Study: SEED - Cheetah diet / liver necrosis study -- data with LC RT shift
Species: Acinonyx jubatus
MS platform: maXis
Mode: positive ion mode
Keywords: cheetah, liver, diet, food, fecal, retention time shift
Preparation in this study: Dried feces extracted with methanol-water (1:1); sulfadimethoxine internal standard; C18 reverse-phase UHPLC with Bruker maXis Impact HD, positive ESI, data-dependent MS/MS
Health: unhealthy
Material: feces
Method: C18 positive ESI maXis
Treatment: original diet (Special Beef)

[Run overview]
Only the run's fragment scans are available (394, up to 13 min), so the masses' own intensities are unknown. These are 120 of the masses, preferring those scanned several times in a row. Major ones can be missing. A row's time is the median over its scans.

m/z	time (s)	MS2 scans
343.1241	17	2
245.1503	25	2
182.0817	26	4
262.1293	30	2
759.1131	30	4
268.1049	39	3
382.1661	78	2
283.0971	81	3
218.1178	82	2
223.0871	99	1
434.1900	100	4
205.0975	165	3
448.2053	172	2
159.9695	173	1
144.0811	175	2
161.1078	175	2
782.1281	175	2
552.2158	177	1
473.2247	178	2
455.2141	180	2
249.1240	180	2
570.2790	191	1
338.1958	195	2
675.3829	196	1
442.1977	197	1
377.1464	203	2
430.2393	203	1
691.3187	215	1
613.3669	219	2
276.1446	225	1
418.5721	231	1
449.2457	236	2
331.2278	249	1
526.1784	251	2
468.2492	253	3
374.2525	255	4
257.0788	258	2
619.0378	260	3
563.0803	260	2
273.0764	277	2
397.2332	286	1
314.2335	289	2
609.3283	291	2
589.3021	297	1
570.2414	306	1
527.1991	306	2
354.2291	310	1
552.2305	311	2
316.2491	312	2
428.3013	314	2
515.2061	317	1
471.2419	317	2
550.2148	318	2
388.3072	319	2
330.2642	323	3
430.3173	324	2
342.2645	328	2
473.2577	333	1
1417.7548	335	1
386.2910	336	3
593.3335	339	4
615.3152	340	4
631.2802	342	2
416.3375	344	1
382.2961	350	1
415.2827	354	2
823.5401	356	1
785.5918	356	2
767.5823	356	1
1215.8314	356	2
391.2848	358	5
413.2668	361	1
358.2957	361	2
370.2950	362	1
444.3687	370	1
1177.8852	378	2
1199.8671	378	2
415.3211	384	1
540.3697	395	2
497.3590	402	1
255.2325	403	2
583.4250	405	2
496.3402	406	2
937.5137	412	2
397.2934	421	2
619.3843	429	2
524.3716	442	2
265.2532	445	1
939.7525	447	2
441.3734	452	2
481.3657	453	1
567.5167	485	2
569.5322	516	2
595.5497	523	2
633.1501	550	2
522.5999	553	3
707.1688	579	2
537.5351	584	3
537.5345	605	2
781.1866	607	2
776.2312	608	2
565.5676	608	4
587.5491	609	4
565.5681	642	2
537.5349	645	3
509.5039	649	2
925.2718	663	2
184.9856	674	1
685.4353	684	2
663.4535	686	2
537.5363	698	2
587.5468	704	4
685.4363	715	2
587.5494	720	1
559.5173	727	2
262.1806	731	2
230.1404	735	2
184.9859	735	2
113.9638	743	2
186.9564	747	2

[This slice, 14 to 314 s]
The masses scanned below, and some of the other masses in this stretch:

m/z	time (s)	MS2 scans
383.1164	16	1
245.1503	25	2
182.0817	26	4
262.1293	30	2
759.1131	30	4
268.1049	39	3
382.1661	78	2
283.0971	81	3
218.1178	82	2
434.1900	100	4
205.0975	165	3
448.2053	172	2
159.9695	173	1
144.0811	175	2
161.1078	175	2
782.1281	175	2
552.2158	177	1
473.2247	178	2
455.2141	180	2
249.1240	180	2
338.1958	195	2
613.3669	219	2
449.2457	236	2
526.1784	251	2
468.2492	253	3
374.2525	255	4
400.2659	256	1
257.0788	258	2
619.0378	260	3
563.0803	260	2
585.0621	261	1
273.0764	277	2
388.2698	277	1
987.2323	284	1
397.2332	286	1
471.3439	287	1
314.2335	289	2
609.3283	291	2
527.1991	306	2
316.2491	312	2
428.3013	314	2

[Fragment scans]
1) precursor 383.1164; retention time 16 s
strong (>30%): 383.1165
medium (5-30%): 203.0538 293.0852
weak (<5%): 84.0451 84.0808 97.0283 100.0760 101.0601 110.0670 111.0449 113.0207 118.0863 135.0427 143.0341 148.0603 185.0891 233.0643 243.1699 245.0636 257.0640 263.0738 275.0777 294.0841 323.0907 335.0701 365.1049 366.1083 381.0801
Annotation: The ion is C12H24NaO12+. Estimated probability 0.96. Class: Fatty Acyls.
Fragment ions: 97.0283 = C5H5O2+ | 101.0601 = C5H9O2+ | 111.0449 = C6H7O2+ | 113.0207 = C3H6NaO3+ | 143.0341 = C6H7O4+ | 203.0538 = C6H12NaO6+ | 233.0643 = C7H14NaO7+ | 245.0636 = C8H14NaO7+ | 263.0738 = C8H16NaO8+ | 275.0777 = C11H15O8+ | 293.0852 = C9H18NaO9+ | 365.1049 = C12H22NaO11+ | 383.1165 = C12H24NaO12+ precursor

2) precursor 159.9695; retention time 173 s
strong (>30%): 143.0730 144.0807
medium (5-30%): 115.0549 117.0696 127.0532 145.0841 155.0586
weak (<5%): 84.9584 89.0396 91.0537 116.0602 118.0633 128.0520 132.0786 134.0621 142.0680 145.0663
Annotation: No formula scored well. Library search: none.

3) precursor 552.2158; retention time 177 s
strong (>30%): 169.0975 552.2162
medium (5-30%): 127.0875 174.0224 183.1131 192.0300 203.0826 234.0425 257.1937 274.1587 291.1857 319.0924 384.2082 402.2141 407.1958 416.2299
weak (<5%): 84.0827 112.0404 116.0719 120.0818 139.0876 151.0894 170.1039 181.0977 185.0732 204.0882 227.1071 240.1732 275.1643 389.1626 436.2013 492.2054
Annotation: Small ions: 169.0975 C8H13N2O2+, 127.0875 C6H11N2O+. No formula scored well. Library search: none.

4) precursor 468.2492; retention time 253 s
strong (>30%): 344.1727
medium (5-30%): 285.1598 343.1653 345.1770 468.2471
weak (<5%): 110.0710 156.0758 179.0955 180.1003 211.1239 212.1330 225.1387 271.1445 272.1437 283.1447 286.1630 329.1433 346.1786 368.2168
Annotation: Tentative composition C26H34N3O5+. This scan alone may not settle the call. Estimated probability 0.71.
Fragment ions: 285.1598 = C17H21N2O2+ | 343.1653 = C19H23N2O4+ | 344.1727 = C19H24N2O4+• | 468.2471 = C26H34N3O5+ precursor

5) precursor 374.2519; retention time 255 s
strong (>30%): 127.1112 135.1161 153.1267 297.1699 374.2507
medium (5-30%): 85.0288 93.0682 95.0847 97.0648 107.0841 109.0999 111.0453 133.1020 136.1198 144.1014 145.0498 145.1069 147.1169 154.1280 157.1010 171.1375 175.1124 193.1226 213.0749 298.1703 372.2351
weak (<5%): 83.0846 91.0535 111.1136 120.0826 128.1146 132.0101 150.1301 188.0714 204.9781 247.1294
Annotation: Small ions: 157.1010 C12H13+, 147.1169 C11H15+, 133.1020 C10H13+, 97.0648 C6H9O+, 85.0288 C4H5O2+. No formula scored well. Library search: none.

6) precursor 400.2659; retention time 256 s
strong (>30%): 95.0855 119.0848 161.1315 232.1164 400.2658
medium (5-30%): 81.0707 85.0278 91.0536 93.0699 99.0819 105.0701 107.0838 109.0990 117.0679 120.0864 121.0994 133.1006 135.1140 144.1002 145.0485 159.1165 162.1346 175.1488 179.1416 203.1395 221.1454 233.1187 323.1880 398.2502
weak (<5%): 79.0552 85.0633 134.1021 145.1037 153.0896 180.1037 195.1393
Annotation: Small ions: 105.0701 C8H9+, 95.0855 C7H11+, 93.0699 C7H9+, 81.0707 C6H9+. No formula scored well. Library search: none.

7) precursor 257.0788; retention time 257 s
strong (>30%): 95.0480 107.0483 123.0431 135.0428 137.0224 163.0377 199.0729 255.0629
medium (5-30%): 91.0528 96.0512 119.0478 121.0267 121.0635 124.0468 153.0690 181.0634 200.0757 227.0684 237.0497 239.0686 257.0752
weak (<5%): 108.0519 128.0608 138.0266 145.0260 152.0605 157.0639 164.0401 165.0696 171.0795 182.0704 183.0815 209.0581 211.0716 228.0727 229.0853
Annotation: Losses from the precursor: CH2O to 227.0684. No formula scored well. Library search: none.

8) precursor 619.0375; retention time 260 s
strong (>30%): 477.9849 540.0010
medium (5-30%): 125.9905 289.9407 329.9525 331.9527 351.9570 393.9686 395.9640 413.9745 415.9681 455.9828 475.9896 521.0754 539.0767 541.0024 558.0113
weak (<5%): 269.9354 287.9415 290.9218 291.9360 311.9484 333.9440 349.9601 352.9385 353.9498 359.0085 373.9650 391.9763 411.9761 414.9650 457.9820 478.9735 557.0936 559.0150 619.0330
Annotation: Reads as inorganic or metal-containing ion. Estimated probability 0.80.

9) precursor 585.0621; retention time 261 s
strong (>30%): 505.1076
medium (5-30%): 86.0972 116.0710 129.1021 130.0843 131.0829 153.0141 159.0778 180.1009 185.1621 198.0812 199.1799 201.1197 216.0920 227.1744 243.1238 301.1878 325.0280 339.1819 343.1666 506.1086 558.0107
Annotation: Losses from the precursor: SO3 to 505.1076. Small ions: 116.0710 C5H10NO2+, 86.0972 C5H12N+. No formula scored well. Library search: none.

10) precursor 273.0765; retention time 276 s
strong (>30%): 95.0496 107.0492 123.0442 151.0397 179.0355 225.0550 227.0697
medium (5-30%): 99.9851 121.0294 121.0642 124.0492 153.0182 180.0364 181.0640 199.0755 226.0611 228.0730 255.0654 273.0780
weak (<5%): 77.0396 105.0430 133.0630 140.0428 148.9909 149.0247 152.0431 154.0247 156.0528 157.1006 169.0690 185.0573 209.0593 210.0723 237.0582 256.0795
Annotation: Tentatively BIDD:ER0071, O=C1c2c(O)cc(O)cc2OCC1c1ccc(O)cc1 (C15H12O5, [M+H]+). Estimated probability 0.51. Class: Isoflavonoids.
Fragment ions: 95.0496 = C6H7O+ | 107.0492 = C7H7O+ | 121.0294 = C7H5O2+ | 121.0642 = C8H9O+ | 123.0442 = C7H7O2+ | 151.0397 = C8H7O3+ | 153.0182 = C7H5O4+ | 199.0755 = C13H11O2+ | 225.0550 = C14H9O3+ | 255.0654 = C15H11O4+ | 273.0780 = C15H13O5+ precursor
Candidates for C15H12O5 [M+H]+, with the chance of each: 0.51 BIDD:ER0071, O=C1c2c(O)cc(O)cc2OCC1c1ccc(O)cc1 | 0.18 6-Hydroxydihydrodaidzein, O=C1c2cc(O)c(O)cc2OCC1c1ccc(O)cc1 | 0.05 8-Hydroxydihydrodaidzein, O=C1c2ccc(O)c(O)c2OCC1c1ccc(O)cc1 | 0.04 7,8-dihydroxy-3-(4-hydroxyphenyl)-3,4-dihydrochromen-2-one, O=C1Oc2c(ccc(O)c2O)CC1c1ccc(O)cc1 | 0.22 other

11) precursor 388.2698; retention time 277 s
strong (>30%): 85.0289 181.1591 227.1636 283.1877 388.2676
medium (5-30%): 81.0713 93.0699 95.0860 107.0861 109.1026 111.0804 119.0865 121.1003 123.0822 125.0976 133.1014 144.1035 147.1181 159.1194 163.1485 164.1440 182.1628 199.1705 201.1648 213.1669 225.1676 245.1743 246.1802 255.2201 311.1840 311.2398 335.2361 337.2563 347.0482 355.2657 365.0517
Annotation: Lipid: CAR 13:1;O2 (C20H37NO6, [M+H]+).
Fragment ions: 85.0289 = C4H5O2+ | 93.0699 = C7H9+ | 95.0860 = C7H11+ | 107.0861 = C8H11+ | 111.0804 = C7H11O+ | 119.0865 = C9H11+ | 133.1014 = C10H13+ | 147.1181 = C11H15+ | 163.1485 = C12H19+ | 164.1440 = C11H18N+ | 181.1591 = C12H21O+ | 199.1705 = C12H23O2+ | 201.1648 = C15H21+ | 245.1743 = C13H25O4+ | 388.2676 = C20H38NO6+ precursor

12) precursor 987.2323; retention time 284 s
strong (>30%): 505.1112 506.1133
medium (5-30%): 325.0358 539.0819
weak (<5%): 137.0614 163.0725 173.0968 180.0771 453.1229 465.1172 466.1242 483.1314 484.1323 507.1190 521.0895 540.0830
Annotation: The ion is C50H44NaO20+. Estimated probability 0.97.
Fragment ions: 325.0358 = C17H9O7+ | 505.1112 = C25H22NaO10+

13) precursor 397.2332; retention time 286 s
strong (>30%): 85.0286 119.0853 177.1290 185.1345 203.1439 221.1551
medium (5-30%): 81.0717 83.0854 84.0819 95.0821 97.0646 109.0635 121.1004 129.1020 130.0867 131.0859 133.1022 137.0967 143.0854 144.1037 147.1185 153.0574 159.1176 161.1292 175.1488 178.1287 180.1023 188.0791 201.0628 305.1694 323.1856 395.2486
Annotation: Small ions: 161.1292 C7H17N2O2+, 159.1176 C12H15+, 143.0854 C11H11+, 137.0967 C9H13O+, 131.0859 C10H11+, 130.0867 C6H12NO2+, 119.0853 C9H11+, 85.0286 C4H5O2+, 83.0854 C6H11+. No formula scored well. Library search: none.

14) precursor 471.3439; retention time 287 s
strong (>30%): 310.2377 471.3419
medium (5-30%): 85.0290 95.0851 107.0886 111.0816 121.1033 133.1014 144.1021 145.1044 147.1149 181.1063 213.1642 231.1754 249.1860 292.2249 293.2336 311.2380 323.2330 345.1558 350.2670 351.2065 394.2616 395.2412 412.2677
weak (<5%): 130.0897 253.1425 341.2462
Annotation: Small ions: 144.1021 C7H14NO2+, 133.1014 C10H13+, 95.0851 C7H11+, 85.0290 C4H5O2+. No formula scored well. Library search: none.

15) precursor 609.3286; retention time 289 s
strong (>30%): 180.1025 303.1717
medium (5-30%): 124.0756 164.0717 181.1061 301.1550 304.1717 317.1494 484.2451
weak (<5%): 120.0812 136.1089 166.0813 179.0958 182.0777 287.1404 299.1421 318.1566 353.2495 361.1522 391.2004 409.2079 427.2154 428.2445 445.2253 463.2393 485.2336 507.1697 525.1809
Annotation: Ion C33H45N4O7+, likely [M+H]+ of C33H44N4O7; structure open. Estimated probability 0.85. Class: Tetrapyrroles and derivatives.
Fragment ions: 124.0756 = C7H10NO+ | 164.0717 = C9H10NO2+ | 180.1025 = C10H14NO2+ | 301.1550 = C17H21N2O3+ | 303.1717 = C17H23N2O3+ | 304.1717 = C21H22NO+ | 317.1494 = C17H21N2O4+ | 445.2253 = C26H29N4O3+ | 484.2451 = C26H34N3O6+

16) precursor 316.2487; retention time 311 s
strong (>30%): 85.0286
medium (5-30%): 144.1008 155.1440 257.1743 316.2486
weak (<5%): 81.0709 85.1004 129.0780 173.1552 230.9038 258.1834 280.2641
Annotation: acylcarnitine; CAR 10:0; C17H33NO4; [M+H]+. Branching and the place of the chain on the backbone are not determined.
Fragment ions: 85.0286 = C4H5O2+ | 155.1440 = C10H19O+ | 257.1743 = C14H25O4+ | 316.2486 = C17H34NO4+ precursor

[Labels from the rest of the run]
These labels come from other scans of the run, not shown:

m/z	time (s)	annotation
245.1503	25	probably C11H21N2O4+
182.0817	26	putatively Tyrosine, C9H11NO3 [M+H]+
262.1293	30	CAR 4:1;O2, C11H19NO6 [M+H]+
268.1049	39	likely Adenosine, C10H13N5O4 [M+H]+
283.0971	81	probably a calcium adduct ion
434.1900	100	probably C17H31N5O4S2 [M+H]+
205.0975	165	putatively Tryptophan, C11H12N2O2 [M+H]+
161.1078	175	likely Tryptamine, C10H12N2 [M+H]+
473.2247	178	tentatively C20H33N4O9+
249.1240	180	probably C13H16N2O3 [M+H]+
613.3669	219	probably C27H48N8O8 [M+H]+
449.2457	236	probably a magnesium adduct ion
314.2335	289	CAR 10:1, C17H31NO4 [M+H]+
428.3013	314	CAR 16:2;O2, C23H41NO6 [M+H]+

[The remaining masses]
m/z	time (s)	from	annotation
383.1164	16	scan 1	C12H24NaO12+
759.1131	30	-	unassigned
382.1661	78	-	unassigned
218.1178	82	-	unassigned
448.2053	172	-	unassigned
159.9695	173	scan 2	unassigned
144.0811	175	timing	probably [M+H-NH3]+ of the molecule that gives 161.1078 (likely Tryptamine)
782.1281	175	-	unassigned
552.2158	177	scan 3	unassigned
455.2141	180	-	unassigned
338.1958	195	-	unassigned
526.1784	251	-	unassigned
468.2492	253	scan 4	tentatively C26H34N3O5+
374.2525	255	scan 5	unassigned
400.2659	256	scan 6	unassigned
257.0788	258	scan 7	unassigned
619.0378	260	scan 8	probably an inorganic or metal-containing ion
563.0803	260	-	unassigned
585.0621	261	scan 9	unassigned
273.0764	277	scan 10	tentatively BIDD:ER0071, C15H12O5 [M+H]+
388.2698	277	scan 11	CAR 13:1;O2, C20H37NO6 [M+H]+
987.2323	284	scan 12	C50H44NaO20+
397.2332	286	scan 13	unassigned
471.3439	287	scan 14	unassigned
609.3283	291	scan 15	probably C33H44N4O7 [M+H]+
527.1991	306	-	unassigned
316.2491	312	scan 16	CAR 10:0, C17H33NO4 [M+H]+

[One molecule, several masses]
- At 175 s, 2 masses probably come from one molecule, likely Tryptamine (C10H12N2): 161.1078 [M+H]+ and 144.0811 [M+H-NH3]+.